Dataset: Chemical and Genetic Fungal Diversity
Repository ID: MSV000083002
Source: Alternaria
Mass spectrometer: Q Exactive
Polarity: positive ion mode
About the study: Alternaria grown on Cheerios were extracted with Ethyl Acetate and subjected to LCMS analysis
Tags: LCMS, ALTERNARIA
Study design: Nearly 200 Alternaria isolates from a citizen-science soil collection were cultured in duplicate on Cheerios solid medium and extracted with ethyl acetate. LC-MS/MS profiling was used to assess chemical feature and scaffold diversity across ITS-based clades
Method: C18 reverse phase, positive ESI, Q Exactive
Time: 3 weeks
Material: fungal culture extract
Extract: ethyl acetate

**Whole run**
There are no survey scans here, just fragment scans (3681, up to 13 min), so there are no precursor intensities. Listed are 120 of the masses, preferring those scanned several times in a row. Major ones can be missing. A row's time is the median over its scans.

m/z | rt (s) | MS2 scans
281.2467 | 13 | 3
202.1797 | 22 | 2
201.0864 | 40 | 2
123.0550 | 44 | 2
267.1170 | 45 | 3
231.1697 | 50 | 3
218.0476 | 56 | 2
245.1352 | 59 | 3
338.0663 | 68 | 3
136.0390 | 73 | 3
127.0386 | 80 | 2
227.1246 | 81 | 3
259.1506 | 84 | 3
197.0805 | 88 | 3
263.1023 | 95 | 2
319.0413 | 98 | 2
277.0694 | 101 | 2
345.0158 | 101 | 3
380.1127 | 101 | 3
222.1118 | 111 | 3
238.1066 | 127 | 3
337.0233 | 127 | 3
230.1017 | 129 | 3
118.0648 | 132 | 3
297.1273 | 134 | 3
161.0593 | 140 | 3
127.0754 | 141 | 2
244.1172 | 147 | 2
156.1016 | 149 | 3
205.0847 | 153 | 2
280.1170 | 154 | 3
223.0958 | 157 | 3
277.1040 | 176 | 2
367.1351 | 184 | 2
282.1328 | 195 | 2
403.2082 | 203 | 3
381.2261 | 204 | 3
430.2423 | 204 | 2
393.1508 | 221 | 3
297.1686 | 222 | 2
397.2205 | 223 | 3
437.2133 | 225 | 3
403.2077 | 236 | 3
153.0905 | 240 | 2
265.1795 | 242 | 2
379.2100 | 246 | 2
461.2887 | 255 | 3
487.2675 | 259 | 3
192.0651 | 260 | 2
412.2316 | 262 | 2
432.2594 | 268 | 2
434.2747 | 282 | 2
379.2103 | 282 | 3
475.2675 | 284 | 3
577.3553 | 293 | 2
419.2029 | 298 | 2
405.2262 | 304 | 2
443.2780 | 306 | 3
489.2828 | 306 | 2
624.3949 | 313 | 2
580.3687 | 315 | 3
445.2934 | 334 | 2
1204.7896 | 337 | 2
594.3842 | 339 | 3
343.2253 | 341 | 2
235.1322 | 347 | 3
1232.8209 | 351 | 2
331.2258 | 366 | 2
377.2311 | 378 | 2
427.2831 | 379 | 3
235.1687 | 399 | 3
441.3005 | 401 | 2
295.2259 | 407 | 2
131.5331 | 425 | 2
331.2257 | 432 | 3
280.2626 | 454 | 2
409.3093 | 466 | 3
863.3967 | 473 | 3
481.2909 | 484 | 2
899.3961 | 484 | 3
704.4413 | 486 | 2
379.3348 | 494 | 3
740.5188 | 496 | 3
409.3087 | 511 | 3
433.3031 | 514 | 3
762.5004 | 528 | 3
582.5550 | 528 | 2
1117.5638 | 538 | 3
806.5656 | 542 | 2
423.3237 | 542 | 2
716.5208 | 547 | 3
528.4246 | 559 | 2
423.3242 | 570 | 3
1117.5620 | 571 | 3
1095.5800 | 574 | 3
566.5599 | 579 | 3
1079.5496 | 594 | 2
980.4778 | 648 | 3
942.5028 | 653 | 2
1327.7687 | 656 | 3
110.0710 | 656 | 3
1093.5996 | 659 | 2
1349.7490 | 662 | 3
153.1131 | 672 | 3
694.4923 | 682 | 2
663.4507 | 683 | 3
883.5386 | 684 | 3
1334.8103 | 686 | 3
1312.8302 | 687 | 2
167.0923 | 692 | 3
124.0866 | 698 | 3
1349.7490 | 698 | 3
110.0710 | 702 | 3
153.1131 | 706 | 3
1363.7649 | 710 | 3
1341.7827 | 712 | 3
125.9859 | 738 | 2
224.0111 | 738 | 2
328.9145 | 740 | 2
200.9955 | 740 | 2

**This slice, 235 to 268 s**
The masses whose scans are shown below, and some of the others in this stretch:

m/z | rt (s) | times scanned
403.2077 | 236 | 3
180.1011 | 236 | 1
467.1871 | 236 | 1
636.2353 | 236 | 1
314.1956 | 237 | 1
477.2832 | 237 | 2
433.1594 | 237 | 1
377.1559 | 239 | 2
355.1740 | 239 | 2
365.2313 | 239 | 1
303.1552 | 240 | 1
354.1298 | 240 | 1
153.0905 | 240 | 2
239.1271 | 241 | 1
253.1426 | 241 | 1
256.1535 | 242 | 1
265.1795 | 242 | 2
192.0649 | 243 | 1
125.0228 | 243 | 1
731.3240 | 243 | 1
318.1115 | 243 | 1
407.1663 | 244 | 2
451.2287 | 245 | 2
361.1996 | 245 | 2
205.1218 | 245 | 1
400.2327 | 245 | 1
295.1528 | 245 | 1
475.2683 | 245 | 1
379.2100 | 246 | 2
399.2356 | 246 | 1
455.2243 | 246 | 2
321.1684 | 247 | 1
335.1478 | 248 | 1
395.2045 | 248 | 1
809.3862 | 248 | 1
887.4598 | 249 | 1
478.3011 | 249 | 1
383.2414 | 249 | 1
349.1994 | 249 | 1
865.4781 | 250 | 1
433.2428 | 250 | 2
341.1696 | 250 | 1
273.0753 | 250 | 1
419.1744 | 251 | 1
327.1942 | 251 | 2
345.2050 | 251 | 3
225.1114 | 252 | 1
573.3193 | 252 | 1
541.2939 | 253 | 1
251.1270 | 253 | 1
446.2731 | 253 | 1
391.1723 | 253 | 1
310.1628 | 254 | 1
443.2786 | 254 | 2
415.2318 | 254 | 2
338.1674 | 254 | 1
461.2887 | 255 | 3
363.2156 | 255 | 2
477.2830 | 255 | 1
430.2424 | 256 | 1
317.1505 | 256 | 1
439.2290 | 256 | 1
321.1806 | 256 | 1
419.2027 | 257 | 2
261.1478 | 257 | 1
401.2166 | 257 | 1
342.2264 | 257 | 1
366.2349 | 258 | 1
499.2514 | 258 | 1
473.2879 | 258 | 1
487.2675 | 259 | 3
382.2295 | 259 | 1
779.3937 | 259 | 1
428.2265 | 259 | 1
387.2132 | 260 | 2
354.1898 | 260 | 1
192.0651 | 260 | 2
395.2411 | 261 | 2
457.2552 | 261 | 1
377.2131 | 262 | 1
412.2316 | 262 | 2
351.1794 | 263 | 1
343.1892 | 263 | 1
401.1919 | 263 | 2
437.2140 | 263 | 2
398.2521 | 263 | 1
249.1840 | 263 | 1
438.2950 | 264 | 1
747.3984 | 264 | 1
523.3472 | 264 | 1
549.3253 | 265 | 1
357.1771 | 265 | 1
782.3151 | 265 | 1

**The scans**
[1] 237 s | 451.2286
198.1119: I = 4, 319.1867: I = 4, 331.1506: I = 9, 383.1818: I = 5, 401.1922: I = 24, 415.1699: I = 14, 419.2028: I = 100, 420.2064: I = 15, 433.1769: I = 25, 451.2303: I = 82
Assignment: C22H36NaO8+; most likely C22H36O8 as [M+Na]+. No structure assigned. Confidence 0.98.
Fragment ions:
451.2303 = C22H36NaO8+ precursor
419.2028 = C21H32NaO7+
331.1506 = C17H24NaO5+
319.1867 = C17H28NaO4+

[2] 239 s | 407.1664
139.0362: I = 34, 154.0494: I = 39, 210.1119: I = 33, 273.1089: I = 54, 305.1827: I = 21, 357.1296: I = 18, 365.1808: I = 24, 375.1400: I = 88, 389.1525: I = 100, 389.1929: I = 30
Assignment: Mass differences fit CH4O to 375.1400. Small ions: 154.0494 C7H8NO3+. Formula: undetermined. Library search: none.

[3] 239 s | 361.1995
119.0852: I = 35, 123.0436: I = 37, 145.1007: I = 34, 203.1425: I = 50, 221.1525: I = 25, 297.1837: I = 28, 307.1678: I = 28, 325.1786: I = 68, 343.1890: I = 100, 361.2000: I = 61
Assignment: Ion formula C21H29O5+; adduct and structure open. Confidence 1.00. Likely class: Prenol lipids.
Fragment ions:
361.2000 = C21H29O5+ precursor
343.1890 = C21H27O4+
325.1786 = C21H25O3+
307.1678 = C21H23O2+
297.1837 = C20H25O2+
221.1525 = C14H21O2+
203.1425 = C14H19O+
145.1007 = C11H13+
123.0436 = C7H7O2+
119.0852 = C9H11+

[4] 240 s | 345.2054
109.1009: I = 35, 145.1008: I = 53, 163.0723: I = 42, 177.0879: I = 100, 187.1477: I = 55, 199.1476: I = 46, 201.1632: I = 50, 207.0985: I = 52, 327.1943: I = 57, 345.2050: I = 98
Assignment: Ion formula C21H29O4+; adduct and structure open. Confidence 1.00.
Fragment ions:
345.2050 = C21H29O4+ precursor
327.1943 = C21H27O3+
201.1632 = C15H21+
199.1476 = C15H19+
187.1477 = C14H19+
145.1008 = C11H13+
109.1009 = C8H13+

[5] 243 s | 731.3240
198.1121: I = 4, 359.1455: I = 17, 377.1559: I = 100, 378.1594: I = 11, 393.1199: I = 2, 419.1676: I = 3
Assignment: Best ion formula, uncertain: C36H52NaO14+. Confidence 0.67.
Fragment ions:
377.1559 = C18H26NaO7+
359.1455 = C18H24NaO6+

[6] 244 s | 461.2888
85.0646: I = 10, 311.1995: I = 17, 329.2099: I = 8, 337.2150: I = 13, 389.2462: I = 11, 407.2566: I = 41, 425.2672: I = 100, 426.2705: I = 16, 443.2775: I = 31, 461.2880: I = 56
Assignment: Ion formula C27H41O6+; adduct and structure open. Confidence 0.98. Likely class: Steroids and steroid derivatives.
Fragment ions:
461.2880 = C27H41O6+ precursor
443.2775 = C27H39O5+
425.2672 = C27H37O4+
407.2566 = C27H35O3+
389.2462 = C27H33O2+
329.2099 = C21H29O3+
311.1995 = C21H27O2+
85.0646 = C5H9O+

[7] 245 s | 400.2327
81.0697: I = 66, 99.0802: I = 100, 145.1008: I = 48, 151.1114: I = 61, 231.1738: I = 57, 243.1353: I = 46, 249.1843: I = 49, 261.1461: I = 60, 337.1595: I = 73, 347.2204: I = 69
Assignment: Best ion formula, uncertain: C20H34NO7+. This ion alone may not settle the call. Confidence 0.84.
Fragment ions:
249.1843 = C16H25O2+
231.1738 = C16H23O+
151.1114 = C10H15O+
145.1008 = C11H13+
99.0802 = C6H11O+
81.0697 = C6H9+

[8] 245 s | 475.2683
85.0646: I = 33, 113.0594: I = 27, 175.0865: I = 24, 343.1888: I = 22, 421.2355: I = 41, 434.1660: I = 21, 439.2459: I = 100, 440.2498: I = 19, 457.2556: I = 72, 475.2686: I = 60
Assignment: Ion formula C27H39O7+; adduct and structure open. Confidence 0.93.
Fragment ions:
475.2686 = C27H39O7+ precursor
457.2556 = C27H37O6+
439.2459 = C27H35O5+
421.2355 = C27H33O4+
343.1888 = C21H27O4+
113.0594 = C6H9O2+
85.0646 = C5H9O+

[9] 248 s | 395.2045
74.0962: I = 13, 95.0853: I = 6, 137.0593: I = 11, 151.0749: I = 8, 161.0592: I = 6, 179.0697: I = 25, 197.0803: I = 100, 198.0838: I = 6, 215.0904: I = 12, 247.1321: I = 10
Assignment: C21H31O7+; most likely C21H30O7 as [M+H]+. No structure assigned. A better scan would help confirm this. Confidence 0.75.
Possible structures for C21H30O7 [M+H]+ (probability):
0.28 Emerone C, Cc1oc(=O)c2c(c1C)OC1(C)C(C2)C(C)C(C)(O)OC1C(O)C(=O)C(C)C
0.72 not listed
Fragment ions:
247.1321 = C15H19O3+
215.0904 = C10H15O5+
197.0803 = C10H13O4+
179.0697 = C10H11O3+
161.0592 = C10H9O2+
151.0749 = C9H11O2+
137.0593 = C8H9O2+
95.0853 = C7H11+

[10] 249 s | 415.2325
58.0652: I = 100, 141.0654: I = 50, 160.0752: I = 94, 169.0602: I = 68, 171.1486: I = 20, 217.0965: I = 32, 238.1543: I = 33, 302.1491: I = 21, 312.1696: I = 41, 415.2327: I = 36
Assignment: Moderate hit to Tentoxin, CC(C)CC1NC(=O)C(C)N(C)C(=O)CNC(=O)C(=Cc2ccccc2)N(C)C1=O; C22H30N4O4 as [M+H]+. The formula is firmer than the structure. Class: Organic acids and derivatives > Carboxylic acids and derivatives.
Fragment ions:
415.2327 = C22H31N4O4+ precursor
312.1696 = C18H22N3O2+
302.1491 = C16H20N3O3+
238.1543 = C12H20N3O2+
217.0965 = C12H13N2O2+
171.1486 = C9H19N2O+
160.0752 = C10H10NO+
58.0652 = C3H8N+

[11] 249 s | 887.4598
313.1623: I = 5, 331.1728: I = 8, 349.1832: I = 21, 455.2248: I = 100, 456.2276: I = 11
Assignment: [2M+Na]+ of C22H32N4O5; a weak lead is CC(C)CC1NC(=O)C(C)N(C)C(=O)CNC(=O)C(C(O)c2ccccc2)N(C)C1=O or something close to it. This ion alone may not settle the call. Confidence 0.51.

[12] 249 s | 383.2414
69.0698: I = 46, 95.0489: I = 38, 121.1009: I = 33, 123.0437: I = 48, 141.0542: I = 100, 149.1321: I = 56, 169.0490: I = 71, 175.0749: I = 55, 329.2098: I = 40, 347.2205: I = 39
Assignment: Ion formula C21H35O6+; adduct and structure open. Confidence 0.99.
Fragment ions:
347.2205 = C21H31O4+
329.2098 = C21H29O3+
175.0749 = C11H11O2+
169.0490 = C8H9O4+
149.1321 = C11H17+
141.0542 = C7H9O3+
123.0437 = C7H7O2+
121.1009 = C9H13+
95.0489 = C6H7O+
69.0698 = C5H9+

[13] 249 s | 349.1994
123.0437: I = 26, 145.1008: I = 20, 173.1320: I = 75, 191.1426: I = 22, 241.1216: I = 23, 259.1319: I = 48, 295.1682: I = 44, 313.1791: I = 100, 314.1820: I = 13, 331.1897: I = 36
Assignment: Ion formula C20H29O5+; adduct and structure open. A better scan would help confirm this. Confidence 0.93.
Fragment ions:
331.1897 = C20H27O4+
313.1791 = C20H25O3+
295.1682 = C20H23O2+
259.1319 = C16H19O3+
191.1426 = C13H19O+
173.1320 = C13H17+
145.1008 = C11H13+
123.0437 = C7H7O2+

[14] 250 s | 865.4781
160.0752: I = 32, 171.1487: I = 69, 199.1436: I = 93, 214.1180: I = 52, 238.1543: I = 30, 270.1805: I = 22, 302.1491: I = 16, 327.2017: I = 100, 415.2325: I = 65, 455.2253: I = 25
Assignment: Appears at about the same time as scan 11, and together they fit one molecule, C22H32N4O5, as [2M+Na]+ there and [2M+H]+ here. The ion is then C44H65N8O10+.
Fragment ions:
327.2017 = C15H27N4O4+
302.1491 = C16H20N3O3+
270.1805 = C13H24N3O3+
238.1543 = C12H20N3O2+
214.1180 = C9H16N3O3+
199.1436 = C10H19N2O2+
171.1487 = C9H19N2O+
160.0752 = C10H10NO+

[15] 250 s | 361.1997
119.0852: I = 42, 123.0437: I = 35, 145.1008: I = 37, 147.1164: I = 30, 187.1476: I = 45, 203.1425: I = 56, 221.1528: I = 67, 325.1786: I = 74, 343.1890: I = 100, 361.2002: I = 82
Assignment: Ion formula C21H29O5+; adduct and structure open. Confidence 1.00.
Fragment ions:
361.2002 = C21H29O5+ precursor
343.1890 = C21H27O4+
325.1786 = C21H25O3+
221.1528 = C14H21O2+
203.1425 = C14H19O+
187.1476 = C14H19+
147.1164 = C11H15+
145.1008 = C11H13+
123.0437 = C7H7O2+
119.0852 = C9H11+

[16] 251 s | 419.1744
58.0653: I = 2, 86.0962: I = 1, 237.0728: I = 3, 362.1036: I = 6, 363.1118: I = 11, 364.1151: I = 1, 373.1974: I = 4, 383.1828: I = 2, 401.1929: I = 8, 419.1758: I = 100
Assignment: Mass differences fit C4H8 to 363.1118. Small ions: 86.0962 C5H12N+, 58.0653 C3H8N+. Formula: undetermined. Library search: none.

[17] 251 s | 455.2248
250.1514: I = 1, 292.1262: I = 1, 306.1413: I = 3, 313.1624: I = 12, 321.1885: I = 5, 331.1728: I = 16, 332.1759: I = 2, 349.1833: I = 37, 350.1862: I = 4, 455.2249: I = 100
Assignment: Elutes with scan 11, and together they fit one molecule, C22H32N4O5, as [2M+Na]+ there and [M+Na]+ here. [M+Na]+ of C22H32N4O5; a weak lead is CC(C)CC1NC(=O)C(C)N(C)C(=O)CNC(=O)C(C(O)c2ccccc2)N(C)C1=O or something close to it. Confidence 0.52.
Fragment ions:
455.2249 = C22H32N4NaO5+ precursor
349.1833 = C15H26N4NaO4+
331.1728 = C15H24N4NaO3+
321.1885 = C14H26N4NaO3+
313.1624 = C15H22N4NaO2+
306.1413 = C13H21N3NaO4+

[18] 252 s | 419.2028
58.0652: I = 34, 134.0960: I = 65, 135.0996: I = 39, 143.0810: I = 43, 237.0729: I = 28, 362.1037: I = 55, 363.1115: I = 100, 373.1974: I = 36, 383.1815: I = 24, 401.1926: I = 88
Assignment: Mass differences fit H2O to 401.1926, 2 H2O to 383.1815, CH2O2 to 373.1974. Small ions: 143.0810 C6H11N2O2+, 134.0960 C9H12N+, 58.0652 C3H8N+. Formula: undetermined. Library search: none.

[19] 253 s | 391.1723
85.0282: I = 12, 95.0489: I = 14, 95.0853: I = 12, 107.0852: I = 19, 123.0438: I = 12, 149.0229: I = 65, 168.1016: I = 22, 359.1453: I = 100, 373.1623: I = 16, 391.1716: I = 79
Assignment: C19H28NaO7+; most likely C19H28O7 as [M+Na]+. No structure assigned. Confidence 0.89.
Fragment ions:
391.1716 = C19H28NaO7+ precursor
373.1623 = C19H26NaO6+
359.1453 = C18H24NaO6+
149.0229 = C8H5O3+
123.0438 = C7H7O2+
107.0852 = C8H11+
95.0853 = C7H11+
95.0489 = C6H7O+
85.0282 = C4H5O2+

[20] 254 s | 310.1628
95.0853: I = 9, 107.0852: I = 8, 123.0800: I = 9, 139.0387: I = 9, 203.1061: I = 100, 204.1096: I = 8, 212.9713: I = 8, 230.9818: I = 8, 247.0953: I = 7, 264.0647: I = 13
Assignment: C16H24NO5+; most likely C16H20O5 as [M+NH4]+. No structure assigned. Confidence 0.79.
Fragment ions:
247.0953 = C14H15O4+
203.1061 = C13H15O2+
139.0387 = C7H7O3+
123.0800 = C8H11O+
107.0852 = C8H11+
95.0853 = C7H11+

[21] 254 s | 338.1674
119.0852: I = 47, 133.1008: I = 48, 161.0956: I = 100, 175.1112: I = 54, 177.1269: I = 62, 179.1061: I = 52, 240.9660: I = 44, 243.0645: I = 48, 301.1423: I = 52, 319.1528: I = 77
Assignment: Ion formula C18H25O6+; adduct and structure open. The selected precursor is its M+1 isotope peak. Confidence 0.93.

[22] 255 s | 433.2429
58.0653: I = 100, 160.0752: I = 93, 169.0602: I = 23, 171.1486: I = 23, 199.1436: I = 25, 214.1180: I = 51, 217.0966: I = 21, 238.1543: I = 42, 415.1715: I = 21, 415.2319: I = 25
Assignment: Elutes with scan 11, and the two masses fit one molecule, C22H32N4O5, as [2M+Na]+ there and [M+H]+ here. [M+H]+ of C22H32N4O5; a weak lead is CC(C)CC1NC(=O)C(C)N(C)C(=O)CNC(=O)C(C(O)c2ccccc2)N(C)C1=O or something close to it. Confidence 0.66. Likely class: Carboxylic acids and derivatives.
Fragment ions:
415.2319 = C22H31N4O4+
238.1543 = C12H20N3O2+
217.0966 = C12H13N2O2+
214.1180 = C9H16N3O3+
199.1436 = C10H19N2O2+
171.1486 = C9H19N2O+
169.0602 = C7H9N2O3+
160.0752 = C10H10NO+
58.0653 = C3H8N+

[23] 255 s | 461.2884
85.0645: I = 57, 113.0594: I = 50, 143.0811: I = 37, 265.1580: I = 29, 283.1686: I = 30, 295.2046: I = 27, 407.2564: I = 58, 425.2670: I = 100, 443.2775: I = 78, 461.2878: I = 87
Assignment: C27H41O6+; most likely C27H40O6 as [M+H]+. No structure assigned. Confidence 0.76.
Fragment ions:
461.2878 = C27H41O6+ precursor
443.2775 = C27H39O5+
425.2670 = C27H37O4+
407.2564 = C27H35O3+
295.2046 = C21H27O+
283.1686 = C19H23O2+
113.0594 = C6H9O2+
85.0645 = C5H9O+

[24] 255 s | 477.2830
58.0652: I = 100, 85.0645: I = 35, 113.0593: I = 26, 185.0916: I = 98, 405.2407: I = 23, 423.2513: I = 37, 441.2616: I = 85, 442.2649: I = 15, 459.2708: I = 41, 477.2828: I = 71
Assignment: Ion formula C27H41O7+; adduct and structure open. A better scan would help confirm this.

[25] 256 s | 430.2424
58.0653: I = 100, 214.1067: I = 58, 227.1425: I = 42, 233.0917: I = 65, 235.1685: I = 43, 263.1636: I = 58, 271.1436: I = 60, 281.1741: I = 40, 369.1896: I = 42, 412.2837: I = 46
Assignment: Best ion formula, uncertain: C21H36NO8+. Confidence 0.60.
Fragment ions:
369.1896 = C19H29O7+
281.1741 = C16H25O4+
263.1636 = C16H23O3+
235.1685 = C15H23O2+
227.1425 = C16H19O+
214.1067 = C10H16NO4+
58.0653 = C3H8N+

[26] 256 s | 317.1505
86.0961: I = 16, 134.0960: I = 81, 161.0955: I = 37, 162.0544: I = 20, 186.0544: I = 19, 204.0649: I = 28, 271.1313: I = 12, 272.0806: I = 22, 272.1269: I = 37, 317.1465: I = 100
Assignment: Small ions: 134.0960 C9H12N+, 86.0961 C5H12N+. Formula: undetermined. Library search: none.

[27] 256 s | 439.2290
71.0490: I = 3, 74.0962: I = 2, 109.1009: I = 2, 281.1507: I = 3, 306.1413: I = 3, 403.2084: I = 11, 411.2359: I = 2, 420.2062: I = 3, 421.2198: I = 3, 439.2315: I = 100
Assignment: Best ion formula, uncertain: C21H36NaO8+. This ion alone may not settle the call. Confidence 0.66.
Fragment ions:
439.2315 = C21H36NaO8+ precursor
421.2198 = C21H34NaO7+
109.1009 = C8H13+
71.0490 = C4H7O+

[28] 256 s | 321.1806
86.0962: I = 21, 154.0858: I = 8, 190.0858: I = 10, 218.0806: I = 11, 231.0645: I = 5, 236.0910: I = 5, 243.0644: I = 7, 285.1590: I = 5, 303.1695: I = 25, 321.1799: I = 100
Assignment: Reads as metal adduct ion. Confidence 0.55.

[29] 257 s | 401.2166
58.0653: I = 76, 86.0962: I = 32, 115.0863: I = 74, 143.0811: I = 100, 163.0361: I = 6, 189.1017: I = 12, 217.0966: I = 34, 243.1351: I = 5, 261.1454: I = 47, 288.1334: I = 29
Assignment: [M+H]+ of C21H28N4O4; a weak lead is CC(C)CC1NC(=O)C(C)N(C)C(=O)CNC(=O)C(=Cc2ccccc2)NC1=O or something close to it. Confidence 0.51.
Possible structures for C21H28N4O4 [M+H]+ (probability):
0.28 CC(C)CC1NC(=O)C(C)N(C)C(=O)CNC(=O)C(=Cc2ccccc2)NC1=O
0.72 not listed
Fragment ions:
288.1334 = C15H18N3O3+
217.0966 = C12H13N2O2+
189.1017 = C11H13N2O+
143.0811 = C6H11N2O2+
115.0863 = C5H11N2O+
86.0962 = C5H12N+
58.0653 = C3H8N+

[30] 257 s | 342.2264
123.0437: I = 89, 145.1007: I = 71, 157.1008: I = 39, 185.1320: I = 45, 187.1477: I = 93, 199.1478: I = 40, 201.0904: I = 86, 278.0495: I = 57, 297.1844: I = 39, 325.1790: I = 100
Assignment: C18H32NO5+; most likely C18H28O5 as [M+NH4]+. No structure assigned. A better scan would help confirm this. Confidence 0.90.
Fragment ions:
199.1478 = C15H19+
187.1477 = C14H19+
185.1320 = C14H17+
157.1008 = C12H13+
145.1007 = C11H13+
123.0437 = C7H7O2+

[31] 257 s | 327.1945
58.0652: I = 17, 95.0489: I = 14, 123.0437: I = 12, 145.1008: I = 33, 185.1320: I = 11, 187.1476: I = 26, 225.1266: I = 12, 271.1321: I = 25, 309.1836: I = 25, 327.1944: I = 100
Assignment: Mass differences fit H2O to 309.1836, C4H8 to 271.1321. Small ions: 145.1008 C11H13+, 123.0437 C7H7O2+, 95.0489 C6H7O+, 58.0652 C3H8N+. Formula: undetermined. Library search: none.

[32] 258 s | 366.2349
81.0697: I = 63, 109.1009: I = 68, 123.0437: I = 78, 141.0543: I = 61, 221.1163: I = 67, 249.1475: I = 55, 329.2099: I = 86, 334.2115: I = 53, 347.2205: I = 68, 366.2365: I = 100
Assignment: C21H33O5+; most likely C21H32O5 as [M+H]+. No structure assigned. The selected precursor is its M+1 isotope peak. Confidence 0.78.

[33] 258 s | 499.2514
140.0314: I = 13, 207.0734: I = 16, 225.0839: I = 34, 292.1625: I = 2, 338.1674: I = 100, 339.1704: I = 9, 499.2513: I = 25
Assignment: Best ion formula, uncertain: C24H36N4NaO6+. Confidence 0.54.
Fragment ions:
499.2513 = C24H36N4NaO6+ precursor
338.1674 = C14H25N3NaO5+
225.0839 = C8H14N2NaO4+
207.0734 = C8H12N2NaO3+
140.0314 = C4H7NNaO3+

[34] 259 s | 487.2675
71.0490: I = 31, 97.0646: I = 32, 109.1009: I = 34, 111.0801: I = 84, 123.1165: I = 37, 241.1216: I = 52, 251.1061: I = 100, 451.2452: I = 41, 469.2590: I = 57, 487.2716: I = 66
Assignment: Small ions: 123.1165 C9H15+, 111.0801 C7H11O+, 109.1009 C8H13+, 97.0646 C6H9O+, 71.0490 C4H7O+. Formula: undetermined. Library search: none.

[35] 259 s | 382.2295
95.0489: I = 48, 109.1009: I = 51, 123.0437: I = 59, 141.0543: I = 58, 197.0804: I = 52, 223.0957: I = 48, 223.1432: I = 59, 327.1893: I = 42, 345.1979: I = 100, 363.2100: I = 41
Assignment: Ion formula C21H33O6+; adduct and structure open. The selected precursor is its M+1 isotope peak. Confidence 0.93.

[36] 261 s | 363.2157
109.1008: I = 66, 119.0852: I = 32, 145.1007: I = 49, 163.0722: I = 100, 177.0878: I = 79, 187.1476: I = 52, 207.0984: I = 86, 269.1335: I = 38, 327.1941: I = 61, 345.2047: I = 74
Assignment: C21H31O5+; most likely C21H30O5 as [M+H]+. No structure assigned. Confidence 0.74.
Fragment ions:
345.2047 = C21H29O4+
327.1941 = C21H27O3+
187.1476 = C14H19+
145.1007 = C11H13+
119.0852 = C9H11+
109.1008 = C8H13+

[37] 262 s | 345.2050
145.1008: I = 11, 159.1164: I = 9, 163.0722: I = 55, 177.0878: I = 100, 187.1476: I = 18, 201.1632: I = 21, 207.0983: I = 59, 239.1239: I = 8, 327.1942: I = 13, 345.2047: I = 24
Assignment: Ion formula C21H29O4+; adduct and structure open. Much of the strong signal is not assigned to this ion.

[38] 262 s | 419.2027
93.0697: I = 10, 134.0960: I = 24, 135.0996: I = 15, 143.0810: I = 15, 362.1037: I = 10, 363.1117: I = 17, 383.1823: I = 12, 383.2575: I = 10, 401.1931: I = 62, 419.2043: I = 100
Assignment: C21H32NaO7+; most likely C21H32O7 as [M+Na]+. No structure assigned.

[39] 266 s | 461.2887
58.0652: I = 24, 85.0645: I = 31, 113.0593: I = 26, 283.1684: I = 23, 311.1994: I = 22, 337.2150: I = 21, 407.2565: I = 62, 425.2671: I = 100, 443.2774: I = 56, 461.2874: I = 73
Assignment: C27H41O6+; most likely C27H40O6 as [M+H]+. No structure assigned. Confidence 0.75.
Fragment ions:
461.2874 = C27H41O6+ precursor
443.2774 = C27H39O5+
425.2671 = C27H37O4+
407.2565 = C27H35O3+
311.1994 = C21H27O2+
283.1684 = C19H23O2+
113.0593 = C6H9O2+
85.0645 = C5H9O+

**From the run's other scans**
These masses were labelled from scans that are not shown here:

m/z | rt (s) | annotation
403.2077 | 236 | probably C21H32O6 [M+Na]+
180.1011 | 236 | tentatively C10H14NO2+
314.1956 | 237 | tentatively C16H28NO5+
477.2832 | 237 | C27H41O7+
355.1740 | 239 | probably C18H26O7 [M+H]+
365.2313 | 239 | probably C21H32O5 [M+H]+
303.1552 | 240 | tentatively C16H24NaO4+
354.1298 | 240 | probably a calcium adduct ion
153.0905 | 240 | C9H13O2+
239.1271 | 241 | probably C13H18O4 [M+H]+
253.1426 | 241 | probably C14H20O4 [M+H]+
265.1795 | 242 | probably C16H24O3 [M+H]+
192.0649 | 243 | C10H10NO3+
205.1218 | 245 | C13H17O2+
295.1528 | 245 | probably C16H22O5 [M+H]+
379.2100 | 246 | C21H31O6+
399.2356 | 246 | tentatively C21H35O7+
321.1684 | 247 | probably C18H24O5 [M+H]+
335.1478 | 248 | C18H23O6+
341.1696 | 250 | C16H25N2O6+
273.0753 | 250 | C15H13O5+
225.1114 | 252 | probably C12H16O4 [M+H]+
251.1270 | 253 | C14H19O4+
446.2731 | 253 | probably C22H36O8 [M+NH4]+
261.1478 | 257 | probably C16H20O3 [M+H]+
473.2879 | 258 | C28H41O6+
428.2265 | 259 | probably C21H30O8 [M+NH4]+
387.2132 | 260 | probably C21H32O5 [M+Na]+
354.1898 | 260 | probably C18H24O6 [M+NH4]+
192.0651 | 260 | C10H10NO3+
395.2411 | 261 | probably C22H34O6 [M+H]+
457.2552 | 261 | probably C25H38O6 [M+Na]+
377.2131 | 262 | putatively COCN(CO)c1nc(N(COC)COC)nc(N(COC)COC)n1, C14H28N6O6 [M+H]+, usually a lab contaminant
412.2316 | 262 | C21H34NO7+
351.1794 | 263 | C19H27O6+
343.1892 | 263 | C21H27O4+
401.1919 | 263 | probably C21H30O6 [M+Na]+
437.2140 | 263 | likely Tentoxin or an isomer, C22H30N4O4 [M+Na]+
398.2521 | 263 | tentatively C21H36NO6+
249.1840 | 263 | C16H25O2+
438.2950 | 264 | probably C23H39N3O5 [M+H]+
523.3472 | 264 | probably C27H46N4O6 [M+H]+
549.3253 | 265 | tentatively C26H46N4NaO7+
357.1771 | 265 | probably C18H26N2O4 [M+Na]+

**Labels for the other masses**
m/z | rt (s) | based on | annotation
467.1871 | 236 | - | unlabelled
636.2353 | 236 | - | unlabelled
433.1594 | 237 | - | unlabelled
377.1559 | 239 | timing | probably [M+Na]+ of the molecule that gives 355.1740 (C18H26O7)
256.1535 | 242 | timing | probably [M+NH4]+ of the molecule that gives 239.1271 (C13H18O4)
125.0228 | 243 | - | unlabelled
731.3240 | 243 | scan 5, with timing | probably [2M+Na]+ of the molecule that gives 355.1740 (C18H26O7)
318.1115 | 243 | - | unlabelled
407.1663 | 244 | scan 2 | unlabelled
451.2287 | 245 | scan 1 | probably C22H36O8 [M+Na]+
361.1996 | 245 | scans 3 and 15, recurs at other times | C21H29O5+ (perhaps background, or a peak's tail)
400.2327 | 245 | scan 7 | tentatively C20H34NO7+
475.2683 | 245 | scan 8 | C27H39O7+
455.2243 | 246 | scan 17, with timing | probably [M+Na]+ of the molecule that gives 433.2428 (C22H32N4O5)
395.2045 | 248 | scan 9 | probably C21H30O7 [M+H]+
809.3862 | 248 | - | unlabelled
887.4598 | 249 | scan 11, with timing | probably [2M+Na]+ of the molecule that gives 433.2428 (C22H32N4O5)
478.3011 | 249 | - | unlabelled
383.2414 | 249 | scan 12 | C21H35O6+
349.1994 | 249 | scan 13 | probably C20H29O5+
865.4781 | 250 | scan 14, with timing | probably [2M+H]+ of the molecule that gives 433.2428 (C22H32N4O5)
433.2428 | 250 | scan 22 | tentatively CC(C)CC1NC(=O)C(C)N(C)C(=O)CNC(=O)C(C(O)c2ccccc2)N(C)C1=O or an isomer, C22H32N4O5 [M+H]+
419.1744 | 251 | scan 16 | unlabelled
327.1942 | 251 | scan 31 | unlabelled
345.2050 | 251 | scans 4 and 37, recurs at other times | C21H29O4+ (perhaps background, or a peak's tail)
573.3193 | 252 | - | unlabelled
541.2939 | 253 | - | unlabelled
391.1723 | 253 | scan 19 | probably C19H28O7 [M+Na]+
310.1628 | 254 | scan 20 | probably C16H20O5 [M+NH4]+
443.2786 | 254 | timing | probably [M+H-H2O]+ of the molecule that gives 461.2887 (C27H40O6)
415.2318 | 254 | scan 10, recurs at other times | tentatively Tentoxin or an isomer, C22H30N4O4 [M+H]+ (perhaps background, or a peak's tail)
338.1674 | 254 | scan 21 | perhaps an isotope peak of C18H25O6+
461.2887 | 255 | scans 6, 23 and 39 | probably C27H40O6 [M+H]+
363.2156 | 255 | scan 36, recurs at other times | probably C21H30O5 [M+H]+ (perhaps background, or a peak's tail)
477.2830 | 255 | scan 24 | probably C27H41O7+
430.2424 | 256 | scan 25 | tentatively C21H36NO8+
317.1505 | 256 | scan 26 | unlabelled
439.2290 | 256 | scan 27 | tentatively C21H36NaO8+
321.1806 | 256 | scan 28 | probably a metal adduct ion
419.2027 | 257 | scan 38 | probably C21H32O7 [M+Na]+
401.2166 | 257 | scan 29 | tentatively CC(C)CC1NC(=O)C(C)N(C)C(=O)CNC(=O)C(=Cc2ccccc2)NC1=O or an isomer, C21H28N4O4 [M+H]+
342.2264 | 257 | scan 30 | probably C18H28O5 [M+NH4]+
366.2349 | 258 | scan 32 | perhaps an isotope peak of C21H33O5+
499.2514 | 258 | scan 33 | tentatively C24H36N4NaO6+
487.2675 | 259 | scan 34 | unlabelled
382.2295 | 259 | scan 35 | perhaps an isotope peak of C21H33O6+
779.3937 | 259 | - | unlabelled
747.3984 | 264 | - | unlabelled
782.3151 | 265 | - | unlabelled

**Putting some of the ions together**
- At 239 s, 3 masses probably come from one molecule, C18H26O7: 355.1740 [M+H]+, 377.1559 [M+Na]+ and 731.3240 [2M+Na]+.
- At 241 s, 2 masses probably come from one molecule, C13H18O4: 239.1271 [M+H]+ and 256.1535 [M+NH4]+.
- At 250 s, 4 masses probably come from one molecule, tentatively CC(C)CC1NC(=O)C(C)N(C)C(=O)CNC(=O)C(C(O)c2ccccc2)N(C)C1=O or an isomer (C22H32N4O5): 433.2428 [M+H]+, 455.2243 [M+Na]+, 865.4781 [2M+H]+ and 887.4598 [2M+Na]+.
- At 255 s, 2 masses probably come from one molecule, C27H40O6: 461.2887 [M+H]+ and 443.2786 [M+H-H2O]+.